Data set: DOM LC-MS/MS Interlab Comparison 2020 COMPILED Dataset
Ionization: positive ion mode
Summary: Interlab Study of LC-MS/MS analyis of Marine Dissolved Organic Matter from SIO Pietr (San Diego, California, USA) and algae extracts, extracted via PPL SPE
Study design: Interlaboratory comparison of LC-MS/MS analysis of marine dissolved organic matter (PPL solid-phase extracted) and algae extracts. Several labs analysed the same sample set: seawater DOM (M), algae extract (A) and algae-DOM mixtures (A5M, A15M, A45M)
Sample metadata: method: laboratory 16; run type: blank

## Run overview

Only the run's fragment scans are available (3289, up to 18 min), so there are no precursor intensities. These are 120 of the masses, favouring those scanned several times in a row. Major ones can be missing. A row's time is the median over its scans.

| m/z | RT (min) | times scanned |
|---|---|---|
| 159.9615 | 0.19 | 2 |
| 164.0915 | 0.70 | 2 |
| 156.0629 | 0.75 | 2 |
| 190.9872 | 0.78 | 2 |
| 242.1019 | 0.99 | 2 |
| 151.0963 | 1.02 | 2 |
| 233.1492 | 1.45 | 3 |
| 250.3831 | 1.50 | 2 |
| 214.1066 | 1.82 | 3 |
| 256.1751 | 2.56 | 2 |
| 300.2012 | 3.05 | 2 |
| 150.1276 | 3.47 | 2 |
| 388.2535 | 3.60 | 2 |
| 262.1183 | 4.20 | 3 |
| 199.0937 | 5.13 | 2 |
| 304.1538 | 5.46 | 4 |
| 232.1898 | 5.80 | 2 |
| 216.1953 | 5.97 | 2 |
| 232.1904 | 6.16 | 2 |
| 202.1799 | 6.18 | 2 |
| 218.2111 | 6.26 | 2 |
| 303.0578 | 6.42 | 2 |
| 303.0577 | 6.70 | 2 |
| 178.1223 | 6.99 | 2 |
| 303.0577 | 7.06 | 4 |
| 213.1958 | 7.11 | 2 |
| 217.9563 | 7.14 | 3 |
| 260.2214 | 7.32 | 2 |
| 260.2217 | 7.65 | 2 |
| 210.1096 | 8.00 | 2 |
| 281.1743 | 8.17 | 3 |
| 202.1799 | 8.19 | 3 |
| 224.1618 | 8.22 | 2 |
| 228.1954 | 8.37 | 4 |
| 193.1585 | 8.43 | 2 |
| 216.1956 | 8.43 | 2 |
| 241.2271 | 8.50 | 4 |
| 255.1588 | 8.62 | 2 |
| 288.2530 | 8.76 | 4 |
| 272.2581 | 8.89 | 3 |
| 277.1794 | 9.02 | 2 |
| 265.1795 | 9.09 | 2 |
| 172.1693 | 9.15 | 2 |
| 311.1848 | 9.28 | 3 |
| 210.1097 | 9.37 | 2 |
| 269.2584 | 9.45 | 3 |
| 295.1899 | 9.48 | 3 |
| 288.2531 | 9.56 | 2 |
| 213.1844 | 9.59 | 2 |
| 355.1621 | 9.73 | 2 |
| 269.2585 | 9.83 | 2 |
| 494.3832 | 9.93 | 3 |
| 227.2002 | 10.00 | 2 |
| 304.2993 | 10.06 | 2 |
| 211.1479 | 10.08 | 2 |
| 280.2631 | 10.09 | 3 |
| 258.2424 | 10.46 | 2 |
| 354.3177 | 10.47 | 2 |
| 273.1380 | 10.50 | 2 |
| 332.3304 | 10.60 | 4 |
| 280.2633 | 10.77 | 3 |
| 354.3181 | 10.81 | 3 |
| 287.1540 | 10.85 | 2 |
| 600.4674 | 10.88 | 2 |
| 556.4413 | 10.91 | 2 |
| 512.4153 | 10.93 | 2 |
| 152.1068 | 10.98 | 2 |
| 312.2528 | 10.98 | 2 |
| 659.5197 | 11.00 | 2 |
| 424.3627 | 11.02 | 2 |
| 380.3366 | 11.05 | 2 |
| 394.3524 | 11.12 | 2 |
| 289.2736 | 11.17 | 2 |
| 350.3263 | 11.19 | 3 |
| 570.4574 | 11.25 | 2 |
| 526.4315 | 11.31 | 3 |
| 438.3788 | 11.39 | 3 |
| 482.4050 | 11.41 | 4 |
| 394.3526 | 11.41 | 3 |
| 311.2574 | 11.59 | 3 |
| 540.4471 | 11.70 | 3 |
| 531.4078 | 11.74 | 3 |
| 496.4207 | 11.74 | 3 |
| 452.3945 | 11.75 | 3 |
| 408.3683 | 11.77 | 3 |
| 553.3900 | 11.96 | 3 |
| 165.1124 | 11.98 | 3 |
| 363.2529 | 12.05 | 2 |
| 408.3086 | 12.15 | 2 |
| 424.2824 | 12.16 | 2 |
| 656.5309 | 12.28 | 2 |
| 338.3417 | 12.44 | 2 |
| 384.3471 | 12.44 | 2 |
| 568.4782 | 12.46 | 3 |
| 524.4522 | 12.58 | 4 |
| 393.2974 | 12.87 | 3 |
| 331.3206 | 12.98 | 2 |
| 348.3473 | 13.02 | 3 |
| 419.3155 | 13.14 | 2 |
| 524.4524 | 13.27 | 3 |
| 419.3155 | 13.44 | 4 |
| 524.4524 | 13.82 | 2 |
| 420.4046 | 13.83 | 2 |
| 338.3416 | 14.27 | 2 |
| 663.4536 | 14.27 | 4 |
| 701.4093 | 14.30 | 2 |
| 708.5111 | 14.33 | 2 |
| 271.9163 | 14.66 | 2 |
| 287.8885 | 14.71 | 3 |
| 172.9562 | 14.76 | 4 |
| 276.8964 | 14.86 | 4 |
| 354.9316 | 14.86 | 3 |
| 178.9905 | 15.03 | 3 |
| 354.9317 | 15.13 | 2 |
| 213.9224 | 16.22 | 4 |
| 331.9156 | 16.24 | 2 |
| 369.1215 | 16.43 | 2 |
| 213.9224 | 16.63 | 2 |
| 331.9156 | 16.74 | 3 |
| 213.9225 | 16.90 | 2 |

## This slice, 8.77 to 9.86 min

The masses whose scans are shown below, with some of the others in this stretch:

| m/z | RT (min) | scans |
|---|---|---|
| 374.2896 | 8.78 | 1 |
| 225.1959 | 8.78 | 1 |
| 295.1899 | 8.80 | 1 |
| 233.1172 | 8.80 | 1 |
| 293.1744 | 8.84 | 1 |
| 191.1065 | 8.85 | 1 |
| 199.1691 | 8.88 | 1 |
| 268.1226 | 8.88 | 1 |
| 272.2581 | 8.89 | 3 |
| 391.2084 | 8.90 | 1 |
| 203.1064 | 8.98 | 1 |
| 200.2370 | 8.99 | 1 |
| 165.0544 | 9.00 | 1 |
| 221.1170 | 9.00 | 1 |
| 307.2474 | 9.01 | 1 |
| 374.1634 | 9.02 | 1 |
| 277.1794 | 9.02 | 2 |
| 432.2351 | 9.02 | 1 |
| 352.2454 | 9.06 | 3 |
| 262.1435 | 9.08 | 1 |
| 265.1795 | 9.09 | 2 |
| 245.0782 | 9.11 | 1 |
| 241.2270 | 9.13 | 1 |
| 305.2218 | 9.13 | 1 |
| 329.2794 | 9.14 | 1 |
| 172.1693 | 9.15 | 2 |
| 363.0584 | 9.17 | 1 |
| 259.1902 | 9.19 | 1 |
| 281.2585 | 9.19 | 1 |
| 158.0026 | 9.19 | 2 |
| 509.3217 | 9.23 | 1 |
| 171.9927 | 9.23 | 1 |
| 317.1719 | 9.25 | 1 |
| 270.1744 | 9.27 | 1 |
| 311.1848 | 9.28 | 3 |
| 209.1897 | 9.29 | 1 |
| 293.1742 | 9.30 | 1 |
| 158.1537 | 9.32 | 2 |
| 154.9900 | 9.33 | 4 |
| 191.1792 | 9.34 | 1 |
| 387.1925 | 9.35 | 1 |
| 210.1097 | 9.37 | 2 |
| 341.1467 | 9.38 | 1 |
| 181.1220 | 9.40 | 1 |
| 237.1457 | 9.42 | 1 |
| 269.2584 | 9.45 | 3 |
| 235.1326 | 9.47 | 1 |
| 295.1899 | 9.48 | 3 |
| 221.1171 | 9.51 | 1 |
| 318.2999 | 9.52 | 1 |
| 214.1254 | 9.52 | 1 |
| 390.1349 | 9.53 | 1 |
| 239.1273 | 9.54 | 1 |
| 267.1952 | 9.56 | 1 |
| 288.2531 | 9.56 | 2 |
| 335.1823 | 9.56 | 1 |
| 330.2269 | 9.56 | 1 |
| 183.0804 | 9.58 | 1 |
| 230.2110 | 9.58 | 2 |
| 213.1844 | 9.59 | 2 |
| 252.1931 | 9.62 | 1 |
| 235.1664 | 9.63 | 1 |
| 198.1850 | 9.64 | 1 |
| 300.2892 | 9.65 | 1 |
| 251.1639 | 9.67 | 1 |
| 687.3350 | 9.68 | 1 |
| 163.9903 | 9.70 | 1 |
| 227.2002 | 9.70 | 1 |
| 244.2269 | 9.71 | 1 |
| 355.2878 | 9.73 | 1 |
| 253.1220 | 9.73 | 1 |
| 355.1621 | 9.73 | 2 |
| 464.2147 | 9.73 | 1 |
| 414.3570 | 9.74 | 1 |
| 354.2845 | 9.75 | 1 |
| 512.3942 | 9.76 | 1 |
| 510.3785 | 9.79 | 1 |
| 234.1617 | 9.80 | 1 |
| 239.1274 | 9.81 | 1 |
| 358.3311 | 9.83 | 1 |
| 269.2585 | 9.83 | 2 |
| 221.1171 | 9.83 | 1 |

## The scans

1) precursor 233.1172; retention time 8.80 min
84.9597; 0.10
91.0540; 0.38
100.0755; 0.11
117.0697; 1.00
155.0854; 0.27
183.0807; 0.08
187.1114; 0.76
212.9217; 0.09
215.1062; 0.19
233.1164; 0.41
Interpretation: Dihydrokavain, C14H16O3, [M+H]+, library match (level 2). SMILES C(Cc1ccccc1)C1CC(OC)=CC(=O)O1 Isomers are not excluded.
Peak formulas, by exact mass:
233.1164 C14H17O3+ (precursor)
215.1062 C14H15O2+ (H2O lost)
187.1114 C13H15O+ (CH2O2 lost)
183.0807 C13H11O+
155.0854 C12H11+ (C2H6O3 lost)
117.0697 C9H9+
91.0540 C7H7+ benzyl/tropylium

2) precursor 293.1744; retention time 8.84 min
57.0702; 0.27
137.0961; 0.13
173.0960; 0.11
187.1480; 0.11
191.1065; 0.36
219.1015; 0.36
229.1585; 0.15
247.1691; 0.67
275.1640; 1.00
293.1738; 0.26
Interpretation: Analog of Terrecyclic Acid (C=C1C(=O)CC2C3CCC(C(=O)O)C12CC3(C)C); mass difference +44.0262, +C2H4O. Likely C17H24O4, observed as [M+H]+. The link is tentative.
Peak formulas, by exact mass:
293.1738 C17H25O4+ (precursor)
275.1640 C17H23O3+ (H2O lost)
247.1691 C16H23O2+ (CH2O2 lost)
229.1585 C16H21O+ (CH2O2 + H2O lost)
219.1015 C13H15O3+ (C4H10O lost)
191.1065 C12H15O2+
187.1480 C14H19+
173.0960 C12H13O+
137.0961 C9H13O+

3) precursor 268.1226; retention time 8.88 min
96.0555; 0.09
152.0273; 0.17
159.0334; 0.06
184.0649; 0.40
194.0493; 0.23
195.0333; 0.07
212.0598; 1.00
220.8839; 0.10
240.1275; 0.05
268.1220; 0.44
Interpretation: Likely formula C11H17N5OS ([M+H]+, ion C11H18N5OS+).
Peak formulas, by exact mass:
268.1220 C11H18N5OS+ (precursor)
240.1275 C10H18N5S+ (CO lost)
212.0598 C7H10N5OS+ (C4H8 lost)
195.0333 C7H7N4OS+ (C4H11N lost)
194.0493 C7H8N5S+ (C4H10O lost)
184.0649 C6H10N5S+ (C5H8O lost)
159.0334 C4H7N4OS+
152.0273 C6H6N3S+
96.0555 C4H6N3+

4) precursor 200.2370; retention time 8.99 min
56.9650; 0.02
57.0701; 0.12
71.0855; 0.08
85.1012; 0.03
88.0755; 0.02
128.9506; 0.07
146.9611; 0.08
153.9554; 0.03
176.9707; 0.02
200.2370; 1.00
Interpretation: The ion is C13H30N+.

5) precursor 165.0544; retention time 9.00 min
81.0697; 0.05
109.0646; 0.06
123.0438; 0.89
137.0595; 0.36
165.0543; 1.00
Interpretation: The ion is C9H9O3+.
Peak formulas, by exact mass:
165.0543 C9H9O3+ (precursor)
137.0595 C8H9O2+ (CO lost)
123.0438 C7H7O2+ (C2H2O lost)
109.0646 C7H9O+ (C2O2 lost)
81.0697 C6H9+ (C3O3 lost)

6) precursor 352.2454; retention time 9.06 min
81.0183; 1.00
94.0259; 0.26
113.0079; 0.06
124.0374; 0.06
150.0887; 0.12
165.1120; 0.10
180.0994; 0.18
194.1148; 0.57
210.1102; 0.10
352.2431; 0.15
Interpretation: Likely formula C18H35NO4 ([M+Na]+, ion C18H35NNaO4+).
Candidates for C18H35NO4 [M+Na]+, with the chance of each:
CCCCCCCCC1OOC(CCCCCCCC(N)=O)O1 (in silico) 19%
none of these 81%
Peak formulas, by exact mass:
352.2431 C18H35NNaO4+ (precursor)
210.1102 C9H17NNaO3+
194.1148 C9H17NNaO2+
180.0994 C8H15NNaO2+
165.1120 C7H17O4+
150.0887 C7H13NNaO+
124.0374 C4H7NNaO2+
94.0259 C3H5NNaO+

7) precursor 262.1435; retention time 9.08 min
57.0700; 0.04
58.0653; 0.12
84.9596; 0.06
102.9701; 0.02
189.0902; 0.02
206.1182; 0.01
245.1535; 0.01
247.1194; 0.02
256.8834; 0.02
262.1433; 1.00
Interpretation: Ion formula probably C15H20NO3+.
Peak formulas, by exact mass:
262.1433 C15H20NO3+ (precursor)
247.1194 C14H17NO3+•
189.0902 C12H13O2+ (C3H7NO lost)
58.0653 C3H8N+
57.0700 C4H9+

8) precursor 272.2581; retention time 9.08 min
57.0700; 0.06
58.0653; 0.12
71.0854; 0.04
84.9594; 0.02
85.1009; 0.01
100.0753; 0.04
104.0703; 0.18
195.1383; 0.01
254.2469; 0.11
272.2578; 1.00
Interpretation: Tentatively 2-(Dodecyldimethylammonio)acetate, CCCCCCCCCCCC[N+](C)(C)CC(=O)[O-] or a related isomer (C16H33NO2, [M+H]+). Likely class: Carboxylic acids and derivatives.
Peak formulas, by exact mass:
272.2578 C16H34NO2+ (precursor)
254.2469 C16H32NO+ (H2O lost)
104.0703 C4H10NO2+
100.0753 C5H10NO+
85.1009 C6H13+
71.0854 C5H11+
58.0653 C3H8N+
57.0700 C4H9+

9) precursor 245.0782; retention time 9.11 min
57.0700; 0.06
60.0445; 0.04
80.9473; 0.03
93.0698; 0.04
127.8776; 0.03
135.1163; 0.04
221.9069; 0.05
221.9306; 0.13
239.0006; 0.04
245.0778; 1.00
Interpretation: Ion formula probably C12H14NaO4+. This scan alone may not settle the call.

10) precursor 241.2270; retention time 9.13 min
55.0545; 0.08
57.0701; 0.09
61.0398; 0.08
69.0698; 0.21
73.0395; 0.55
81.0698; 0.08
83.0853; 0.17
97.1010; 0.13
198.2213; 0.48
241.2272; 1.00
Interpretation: Likely formula C14H28N2O ([M+H]+, ion C14H29N2O+).
Candidates for C14H28N2O [M+H]+, with the chance of each:
5,5-dipentyl-1,3-diazinan-2-one, CCCCCC1(CCCCC)CNC(=O)NC1 8%
4-undecylimidazolidin-2-one, CCCCCCCCCCCC1CNC(=O)N1 8%
none of these 84%
Peak formulas, by exact mass:
241.2272 C14H29N2O+ (precursor)
198.2213 C13H28N+ (HNCO lost)
97.1010 C7H13+
83.0853 C6H11+
81.0698 C6H9+
73.0395 C2H5N2O+
69.0698 C5H9+
57.0701 C4H9+
55.0545 C4H7+

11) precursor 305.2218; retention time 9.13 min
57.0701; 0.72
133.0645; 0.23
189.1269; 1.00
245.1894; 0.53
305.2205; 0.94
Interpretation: Likely formula C18H28N2O2 ([M+H]+, ion C18H29N2O2+).
Peak formulas, by exact mass:
305.2205 C18H29N2O2+ (precursor)
245.1894 C17H25O+ (CH4N2O lost)
189.1269 C13H17O+
133.0645 C9H9O+
57.0701 C4H9+

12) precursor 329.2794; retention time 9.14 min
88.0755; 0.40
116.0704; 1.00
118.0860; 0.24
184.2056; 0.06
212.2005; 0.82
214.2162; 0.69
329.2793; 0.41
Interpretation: The ion is C18H37N2O3+.
Peak formulas, by exact mass:
329.2793 C18H37N2O3+ (precursor)
214.2162 C13H28NO+
212.2005 C13H26NO+
184.2056 C12H26N+
118.0860 C5H12NO2+
116.0704 C5H10NO2+
88.0755 C4H10NO+

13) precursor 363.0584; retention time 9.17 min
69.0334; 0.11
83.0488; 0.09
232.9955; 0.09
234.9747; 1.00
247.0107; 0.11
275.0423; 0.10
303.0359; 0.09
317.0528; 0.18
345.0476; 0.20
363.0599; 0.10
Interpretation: Likely formula C18H19BrO3 ([M+H]+, ion C18H20BrO3+).
Peak formulas, by exact mass:
363.0599 C18H20BrO3+ (precursor)
345.0476 C18H18BrO2+ (H2O lost)
317.0528 C17H18BrO+ (CH2O2 lost)
275.0423 C15H16Br+ (C3H4O3 lost)
247.0107 C13H12Br+
234.9747 C11H8BrO+
232.9955 C12H10Br+
83.0488 C5H7O+
69.0334 C4H5O+

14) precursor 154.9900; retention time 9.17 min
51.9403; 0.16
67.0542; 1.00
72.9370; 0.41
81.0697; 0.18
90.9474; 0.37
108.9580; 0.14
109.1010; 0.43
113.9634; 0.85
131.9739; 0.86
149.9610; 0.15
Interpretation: Reads as iron adduct ion (FeC4H7N2O+).

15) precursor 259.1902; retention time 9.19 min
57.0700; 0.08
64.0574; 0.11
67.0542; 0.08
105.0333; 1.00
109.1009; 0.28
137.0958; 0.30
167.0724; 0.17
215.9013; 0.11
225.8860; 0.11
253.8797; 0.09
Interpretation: Ion formula probably C14H27O4+.
Candidates for C14H26O4 [M+H]+, with the chance of each:
Tetradecanedioic acid, O=C(O)CCCCCCCCCCCCC(=O)O 26%
2-methylpropoxymethyl 2,5-diethyloxolane-3-carboxylate, CCC1CC(C(=O)OCOCC(C)C)C(CC)O1 3%
butoxymethyl 2,5-diethyloxolane-3-carboxylate, CCCCOCOC(=O)C1CC(CC)OC1CC 3%
none of these 68%
Peak formulas, by exact mass:
137.0958 C9H13O+
109.1009 C8H13+
105.0333 C7H5O+
67.0542 C5H7+
57.0700 C4H9+

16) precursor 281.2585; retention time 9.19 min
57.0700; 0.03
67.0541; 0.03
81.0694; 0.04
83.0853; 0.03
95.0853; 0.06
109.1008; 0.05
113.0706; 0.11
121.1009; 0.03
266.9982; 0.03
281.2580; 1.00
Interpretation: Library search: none. Formula candidates: C17H33N2O+, score 0.49.

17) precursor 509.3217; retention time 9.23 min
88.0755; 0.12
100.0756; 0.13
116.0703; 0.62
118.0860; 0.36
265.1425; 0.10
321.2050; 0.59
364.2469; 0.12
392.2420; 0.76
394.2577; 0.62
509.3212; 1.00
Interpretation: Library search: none. Formula candidates: C27H45N2O7+, score 0.70. If C27H45N2O7+: peaks explained: 394.2577 C22H36NO5+, 392.2420 C22H34NO5+, 364.2469 C21H34NO4+, 321.2050 C19H29O4+, 265.1425 C15H21O4+, 118.0860 C5H12NO2+, 116.0703 C5H10NO2+, 100.0756 C5H10NO+, 88.0755 C4H10NO+.

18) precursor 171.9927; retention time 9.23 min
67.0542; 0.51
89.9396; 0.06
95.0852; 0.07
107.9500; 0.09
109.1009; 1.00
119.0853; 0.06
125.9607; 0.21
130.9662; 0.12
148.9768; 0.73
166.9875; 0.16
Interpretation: Reads as inorganic or metal-containing ion. This scan alone may not settle the call.

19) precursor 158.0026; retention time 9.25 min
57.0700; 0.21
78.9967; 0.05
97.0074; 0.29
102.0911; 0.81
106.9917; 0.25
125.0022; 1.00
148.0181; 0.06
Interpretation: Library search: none. Formula: undetermined.

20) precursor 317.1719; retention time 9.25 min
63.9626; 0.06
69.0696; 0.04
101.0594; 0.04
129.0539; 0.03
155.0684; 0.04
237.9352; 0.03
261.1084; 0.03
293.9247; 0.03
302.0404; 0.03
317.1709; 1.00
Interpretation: Likely formula C17H26O4 ([M+Na]+, ion C17H26NaO4+).
Peak formulas, by exact mass:
317.1709 C17H26NaO4+ (precursor)
261.1084 C13H18NaO4+ (C4H8 lost)
155.0684 C6H12NaO3+
129.0539 C6H9O3+
101.0594 C5H9O2+
69.0696 C5H9+

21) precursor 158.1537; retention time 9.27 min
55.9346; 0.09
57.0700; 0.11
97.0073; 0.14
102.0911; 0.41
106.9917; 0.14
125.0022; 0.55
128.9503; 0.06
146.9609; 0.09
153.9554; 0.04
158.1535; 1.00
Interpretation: Likely formula C9H19NO ([M+H]+, ion C9H20NO+).

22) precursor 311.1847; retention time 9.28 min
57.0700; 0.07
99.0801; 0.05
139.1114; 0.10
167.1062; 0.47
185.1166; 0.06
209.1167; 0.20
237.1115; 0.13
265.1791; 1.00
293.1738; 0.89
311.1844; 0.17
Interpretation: Ion formula probably C17H27O5+. This scan alone may not settle the call.
Peak formulas, by exact mass:
311.1844 C17H27O5+ (precursor)
293.1738 C17H25O4+ (H2O lost)
265.1791 C16H25O3+ (CH2O2 lost)
237.1115 C13H17O4+ (C4H10O lost)
209.1167 C12H17O3+
185.1166 C10H17O3+
167.1062 C10H15O2+
139.1114 C9H15O+
99.0801 C6H11O+
57.0700 C4H9+

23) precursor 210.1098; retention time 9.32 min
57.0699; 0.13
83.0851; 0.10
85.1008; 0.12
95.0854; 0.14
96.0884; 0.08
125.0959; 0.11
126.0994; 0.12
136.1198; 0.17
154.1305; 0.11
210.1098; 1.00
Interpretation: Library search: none. Formula: undetermined.

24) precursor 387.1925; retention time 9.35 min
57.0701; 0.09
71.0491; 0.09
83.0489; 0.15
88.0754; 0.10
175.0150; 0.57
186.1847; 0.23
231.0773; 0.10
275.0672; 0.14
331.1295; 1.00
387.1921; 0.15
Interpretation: Ion formula probably C21H27N2O5+.
Peak formulas, by exact mass:
387.1921 C21H27N2O5+ (precursor)
331.1295 C17H19N2O5+ (C4H8 lost)
88.0754 C4H10NO+
83.0489 C5H7O+
71.0491 C4H7O+
57.0701 C4H9+

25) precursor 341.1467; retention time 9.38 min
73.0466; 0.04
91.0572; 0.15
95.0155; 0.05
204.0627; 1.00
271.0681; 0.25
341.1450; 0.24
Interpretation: Likely formula C17H22N2O4 ([M+Na]+, ion C17H22N2NaO4+).
Candidates for C17H22N2O4 [M+Na]+, with the chance of each:
CCC(C)(C)c1cc(NC(=O)c2c(OC)cccc2OC)on1 17%
none of these 83%
Peak formulas, by exact mass:
341.1450 C17H22N2NaO4+ (precursor)
271.0681 C12H12N2NaO4+ (C5H10 lost)
204.0627 C9H11NNaO3+

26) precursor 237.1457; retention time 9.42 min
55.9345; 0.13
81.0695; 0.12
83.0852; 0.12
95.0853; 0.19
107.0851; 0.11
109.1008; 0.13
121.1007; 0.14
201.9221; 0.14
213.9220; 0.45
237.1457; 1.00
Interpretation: Likely formula C12H22O3 ([M+Na]+, ion C12H22NaO3+). This scan alone may not settle the call.
Peak formulas, by exact mass:
237.1457 C12H22NaO3+ (precursor)
121.1007 C9H13+
109.1008 C8H13+
107.0851 C8H11+
95.0853 C7H11+
83.0852 C6H11+
81.0695 C6H9+

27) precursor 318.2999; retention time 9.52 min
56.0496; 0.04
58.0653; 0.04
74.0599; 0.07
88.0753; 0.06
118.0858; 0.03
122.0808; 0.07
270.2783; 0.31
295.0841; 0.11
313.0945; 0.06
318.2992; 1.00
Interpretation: Tentatively N,N-bis(2-hydroxyethyl)tetradecan-1-amine oxide, CCCCCCCCCCCCCC[N+]([O-])(CCO)CCO or a related isomer (C18H39NO3, [M+H]+).
Peak formulas, by exact mass:
318.2992 C18H40NO3+ (precursor)
270.2783 C17H36NO+ (CH4O2 lost)
122.0808 C4H12NO3+
118.0858 C5H12NO2+
88.0753 C4H10NO+
74.0599 C3H8NO+
58.0653 C3H8N+
56.0496 C3H6N+

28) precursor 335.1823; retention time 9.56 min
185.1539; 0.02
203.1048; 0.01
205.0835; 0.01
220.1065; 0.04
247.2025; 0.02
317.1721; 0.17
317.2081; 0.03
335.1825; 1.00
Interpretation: Likely formula C17H28O5 ([M+Na]+, ion C17H28NaO5+).
Peak formulas, by exact mass:
335.1825 C17H28NaO5+ (precursor)
317.1721 C17H26NaO4+ (H2O lost)
247.2025 C15H28NaO+ (C2O4 lost)
205.0835 C10H14NaO3+
203.1048 C11H16NaO2+
185.1539 C11H21O2+

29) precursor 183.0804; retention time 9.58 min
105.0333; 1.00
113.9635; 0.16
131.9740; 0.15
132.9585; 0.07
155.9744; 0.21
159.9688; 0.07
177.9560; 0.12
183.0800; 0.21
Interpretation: [M+H]+ of C13H10O: Benzophenone, O=C(c1ccccc1)c1ccccc1.
Candidates for C13H10O [M+H]+, with the chance of each:
Benzophenone, O=C(c1ccccc1)c1ccccc1 92%
none of these 8%
Peak formulas, by exact mass:
183.0800 C13H11O+ (precursor)
105.0333 C7H5O+ benzoyl

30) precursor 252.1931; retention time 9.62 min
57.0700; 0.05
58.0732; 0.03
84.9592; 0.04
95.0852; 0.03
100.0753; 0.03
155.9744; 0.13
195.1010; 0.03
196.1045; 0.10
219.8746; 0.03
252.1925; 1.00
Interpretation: The ion is C13H27NNaO2+. Another ion of the same compound would help confirm this.

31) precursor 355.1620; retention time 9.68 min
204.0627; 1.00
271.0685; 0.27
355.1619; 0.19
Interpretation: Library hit: Isoxaben; C18H24N2O4; [M+Na]+; CCC(C)(CC)c1cc(NC(=O)c2c(OC)cccc2OC)on1. Isomers are not excluded.
Peak formulas, by exact mass:
355.1619 C18H24N2NaO4+ (precursor)
271.0685 C12H12N2NaO4+ (C6H12 lost)
204.0627 C9H11NNaO3+

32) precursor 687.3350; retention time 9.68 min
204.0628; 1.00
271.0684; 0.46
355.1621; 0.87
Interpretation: Appears at about the same time as scan 31, and together they fit one molecule, C18H24N2O4, as [M+Na]+ there and [2M+Na]+ here. The ion is then C36H48N4NaO8+.
Peak formulas, by exact mass:
355.1621 C18H24N2NaO4+
271.0684 C12H12N2NaO4+
204.0628 C9H11NNaO3+

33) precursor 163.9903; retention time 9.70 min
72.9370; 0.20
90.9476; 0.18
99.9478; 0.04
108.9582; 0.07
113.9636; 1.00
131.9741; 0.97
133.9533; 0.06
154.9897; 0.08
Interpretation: Reads as inorganic or metal-containing ion.

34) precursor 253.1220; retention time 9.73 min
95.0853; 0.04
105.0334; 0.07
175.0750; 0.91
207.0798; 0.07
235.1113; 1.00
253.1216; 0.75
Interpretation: Likely formula C17H16O2 ([M+H]+, ion C17H17O2+).
Peak formulas, by exact mass:
253.1216 C17H17O2+ (precursor)
235.1113 C17H15O+ (H2O lost)
207.0798 C15H11O+ (C2H6O lost)
175.0750 C11H11O2+ (C6H6 lost)
105.0334 C7H5O+
95.0853 C7H11+

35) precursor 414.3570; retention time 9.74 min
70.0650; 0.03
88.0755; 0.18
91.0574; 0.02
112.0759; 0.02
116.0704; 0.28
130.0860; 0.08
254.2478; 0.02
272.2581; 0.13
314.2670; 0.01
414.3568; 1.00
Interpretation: Ion formula probably C24H48NO4+.
Peak formulas, by exact mass:
414.3568 C24H48NO4+ (precursor)
272.2581 C16H34NO2+
254.2478 C16H32NO+
130.0860 C6H12NO2+
116.0704 C5H10NO2+
112.0759 C6H10NO+
88.0755 C4H10NO+
70.0650 C4H8N+

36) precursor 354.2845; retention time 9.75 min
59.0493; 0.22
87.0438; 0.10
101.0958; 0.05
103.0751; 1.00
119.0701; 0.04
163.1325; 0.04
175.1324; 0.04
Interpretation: Likely formula C17H36O6 ([M+NH4]+, ion C17H40NO6+).
Candidates for C17H36O6 [M+NH4]+, with the chance of each:
CCCCOCCOCCOCOCCOCCOCCCC 42%
none of these 58%
Peak formulas, by exact mass:
175.1324 C9H19O3+
163.1325 C8H19O3+
119.0701 C5H11O3+
103.0751 C5H11O2+
101.0958 C6H13O+
87.0438 C4H7O2+
59.0493 C3H7O+

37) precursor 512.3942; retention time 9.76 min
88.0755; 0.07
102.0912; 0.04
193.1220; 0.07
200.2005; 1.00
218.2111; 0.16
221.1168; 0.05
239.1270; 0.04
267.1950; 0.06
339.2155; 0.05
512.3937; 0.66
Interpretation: Ion formula probably C29H54NO6+.
Peak formulas, by exact mass:
512.3937 C29H54NO6+ (precursor)
339.2155 C19H31O5+
267.1950 C16H27O3+
239.1270 C13H19O4+
221.1168 C13H17O3+
218.2111 C12H28NO2+
200.2005 C12H26NO+
193.1220 C12H17O2+
102.0912 C5H12NO+
88.0755 C4H10NO+

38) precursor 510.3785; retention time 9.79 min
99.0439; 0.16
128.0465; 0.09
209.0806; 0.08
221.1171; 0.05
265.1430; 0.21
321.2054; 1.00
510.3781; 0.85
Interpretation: Precursor ion composition C29H52NO6+; no structure assigned.
Peak formulas, by exact mass:
510.3781 C29H52NO6+ (precursor)
321.2054 C19H29O4+
265.1430 C15H21O4+
221.1171 C13H17O3+
209.0806 C11H13O4+
99.0439 C5H7O2+

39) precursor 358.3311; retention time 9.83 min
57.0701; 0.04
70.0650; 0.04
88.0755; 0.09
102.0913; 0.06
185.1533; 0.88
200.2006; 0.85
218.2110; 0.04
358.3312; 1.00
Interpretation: Likely formula C21H43NO3 ([M+H]+, ion C21H44NO3+).
Candidates for C21H43NO3 [M+H]+, with the chance of each:
CCCCCCCCC(=O)OCCN(CCO)CCCCCCCC (in silico) 16%
none of these 84%
Peak formulas, by exact mass:
358.3312 C21H44NO3+ (precursor)
218.2110 C12H28NO2+
200.2006 C12H26NO+
185.1533 C11H21O2+
102.0913 C5H12NO+
88.0755 C4H10NO+
70.0650 C4H8N+
57.0701 C4H9+

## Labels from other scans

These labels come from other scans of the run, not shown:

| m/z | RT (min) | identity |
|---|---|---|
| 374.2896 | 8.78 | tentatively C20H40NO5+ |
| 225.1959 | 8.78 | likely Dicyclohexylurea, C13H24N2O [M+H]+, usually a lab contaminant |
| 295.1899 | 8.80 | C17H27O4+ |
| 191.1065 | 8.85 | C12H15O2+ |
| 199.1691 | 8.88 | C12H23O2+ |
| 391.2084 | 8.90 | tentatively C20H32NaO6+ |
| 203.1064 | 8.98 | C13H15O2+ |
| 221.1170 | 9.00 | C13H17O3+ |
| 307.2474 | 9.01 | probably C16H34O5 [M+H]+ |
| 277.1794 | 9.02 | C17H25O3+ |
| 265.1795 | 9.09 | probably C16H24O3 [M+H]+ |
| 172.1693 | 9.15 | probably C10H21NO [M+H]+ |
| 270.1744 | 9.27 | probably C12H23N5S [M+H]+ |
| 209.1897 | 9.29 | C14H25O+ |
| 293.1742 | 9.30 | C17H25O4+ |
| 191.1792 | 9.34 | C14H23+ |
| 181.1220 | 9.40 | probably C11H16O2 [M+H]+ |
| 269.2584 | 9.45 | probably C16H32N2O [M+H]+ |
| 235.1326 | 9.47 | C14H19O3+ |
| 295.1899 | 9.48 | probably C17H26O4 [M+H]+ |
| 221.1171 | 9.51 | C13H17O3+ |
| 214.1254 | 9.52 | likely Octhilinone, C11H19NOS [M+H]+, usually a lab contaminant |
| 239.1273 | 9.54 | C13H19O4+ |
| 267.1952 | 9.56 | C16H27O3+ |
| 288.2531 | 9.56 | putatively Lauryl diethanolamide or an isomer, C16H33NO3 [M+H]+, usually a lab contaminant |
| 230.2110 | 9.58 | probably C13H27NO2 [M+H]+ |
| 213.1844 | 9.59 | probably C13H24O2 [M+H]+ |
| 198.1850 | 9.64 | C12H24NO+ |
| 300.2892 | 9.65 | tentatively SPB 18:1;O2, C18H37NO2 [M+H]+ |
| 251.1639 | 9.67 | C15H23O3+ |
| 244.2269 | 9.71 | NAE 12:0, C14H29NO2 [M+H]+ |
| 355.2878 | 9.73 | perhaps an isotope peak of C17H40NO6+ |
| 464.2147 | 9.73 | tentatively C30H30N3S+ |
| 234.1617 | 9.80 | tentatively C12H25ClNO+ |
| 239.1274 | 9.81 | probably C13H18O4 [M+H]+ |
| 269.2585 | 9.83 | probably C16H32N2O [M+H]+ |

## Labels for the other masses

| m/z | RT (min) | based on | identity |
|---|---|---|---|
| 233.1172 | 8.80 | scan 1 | putatively Dihydrokavain, C14H16O3 [M+H]+ |
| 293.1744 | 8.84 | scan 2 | probably C17H24O4 [M+H]+ |
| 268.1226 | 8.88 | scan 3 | probably C11H17N5OS [M+H]+ |
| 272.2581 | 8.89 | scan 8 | tentatively 2-(Dodecyldimethylammonio)acetate or an isomer, C16H33NO2 [M+H]+, usually a lab contaminant |
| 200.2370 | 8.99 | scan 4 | probably C13H30N+ |
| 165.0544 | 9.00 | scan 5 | C9H9O3+ |
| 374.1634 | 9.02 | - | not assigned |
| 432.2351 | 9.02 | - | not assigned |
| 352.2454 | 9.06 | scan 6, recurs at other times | probably C18H35NO4 [M+Na]+ (perhaps background, or a peak's tail) |
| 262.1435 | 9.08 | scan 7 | tentatively C15H20NO3+ |
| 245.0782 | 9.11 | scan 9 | tentatively C12H14NaO4+ |
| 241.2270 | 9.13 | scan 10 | probably C14H28N2O [M+H]+ |
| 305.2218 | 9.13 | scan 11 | probably C18H28N2O2 [M+H]+ |
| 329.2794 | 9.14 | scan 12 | C18H37N2O3+ |
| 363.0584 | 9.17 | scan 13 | probably C18H19BrO3 [M+H]+ |
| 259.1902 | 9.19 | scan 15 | tentatively C14H27O4+ |
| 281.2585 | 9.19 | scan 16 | not assigned |
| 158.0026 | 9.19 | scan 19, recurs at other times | not assigned (perhaps background, or a peak's tail) |
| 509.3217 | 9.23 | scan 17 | not assigned |
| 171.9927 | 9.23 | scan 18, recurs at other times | probably an inorganic or metal-containing ion (perhaps background, or a peak's tail) |
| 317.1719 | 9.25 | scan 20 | probably C17H26O4 [M+Na]+ |
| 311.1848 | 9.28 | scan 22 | tentatively C17H27O5+ |
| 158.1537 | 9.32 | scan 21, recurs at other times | probably C9H19NO [M+H]+ (perhaps background, or a peak's tail) |
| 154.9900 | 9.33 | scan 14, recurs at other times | probably an iron adduct ion (perhaps background, or a peak's tail) |
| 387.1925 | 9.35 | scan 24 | tentatively C21H27N2O5+ |
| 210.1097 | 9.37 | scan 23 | not assigned |
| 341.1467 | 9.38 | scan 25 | probably C17H22N2O4 [M+Na]+ |
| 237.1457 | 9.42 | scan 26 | probably C12H22O3 [M+Na]+ |
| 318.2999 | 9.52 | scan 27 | tentatively N,N-bis(2-hydroxyethyl)tetradecan-1-amine oxide or an isomer, C18H39NO3 [M+H]+, usually a lab contaminant |
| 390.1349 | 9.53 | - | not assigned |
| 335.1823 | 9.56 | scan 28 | probably C17H28O5 [M+Na]+ |
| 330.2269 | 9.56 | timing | probably [M+NH4]+ of the molecule that gives 335.1823 (C17H28O5) |
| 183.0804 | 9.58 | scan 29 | Benzophenone, C13H10O [M+H]+, usually a lab contaminant |
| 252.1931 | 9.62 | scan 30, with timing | probably [M+Na]+ of the molecule that gives 230.2110 (C13H27NO2) |
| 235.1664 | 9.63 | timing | probably [M+Na]+ of the molecule that gives 213.1844 (C13H24O2) |
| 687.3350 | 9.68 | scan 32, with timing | probably [2M+Na]+ of the molecule that gives 355.1621 (putatively Isoxaben) |
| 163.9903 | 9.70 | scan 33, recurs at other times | probably an inorganic or metal-containing ion (perhaps background, or a peak's tail) |
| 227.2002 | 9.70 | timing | probably [M+H-NH3]+ of the molecule that gives 244.2269 (NAE 12:0) |
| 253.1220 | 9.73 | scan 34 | probably C17H16O2 [M+H]+ |
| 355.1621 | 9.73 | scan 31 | putatively Isoxaben, C18H24N2O4 [M+Na]+ |
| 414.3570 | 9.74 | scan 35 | tentatively C24H48NO4+ |
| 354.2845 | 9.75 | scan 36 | probably C17H36O6 [M+NH4]+ |
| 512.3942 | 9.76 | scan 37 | tentatively C29H54NO6+ |
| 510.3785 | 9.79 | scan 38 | C29H52NO6+ |
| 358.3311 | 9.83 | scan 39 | probably C21H43NO3 [M+H]+ |
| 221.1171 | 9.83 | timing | probably [M+H-H2O]+ of the molecule that gives 239.1274 (C13H18O4) |

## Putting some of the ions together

- At 9.56 min, 2 masses probably come from one molecule, C17H28O5: 335.1823 [M+Na]+ and 330.2269 [M+NH4]+.
- At 9.58 min, 2 masses probably come from one molecule, C13H27NO2: 230.2110 [M+H]+ and 252.1931 [M+Na]+.
- At 9.59 min, 2 masses probably come from one molecule, C13H24O2: 213.1844 [M+H]+ and 235.1664 [M+Na]+.
- At 9.71 min, 2 masses probably come from one molecule, NAE 12:0 (C14H29NO2): 244.2269 [M+H]+ and 227.2002 [M+H-NH3]+.
- At 9.73 min, 2 masses probably come from one molecule, putatively Isoxaben (C18H24N2O4): 355.1621 [M+Na]+ and 687.3350 [2M+Na]+.
- At 9.81 min, 2 masses probably come from one molecule, C13H18O4: 239.1274 [M+H]+ and 221.1171 [M+H-H2O]+.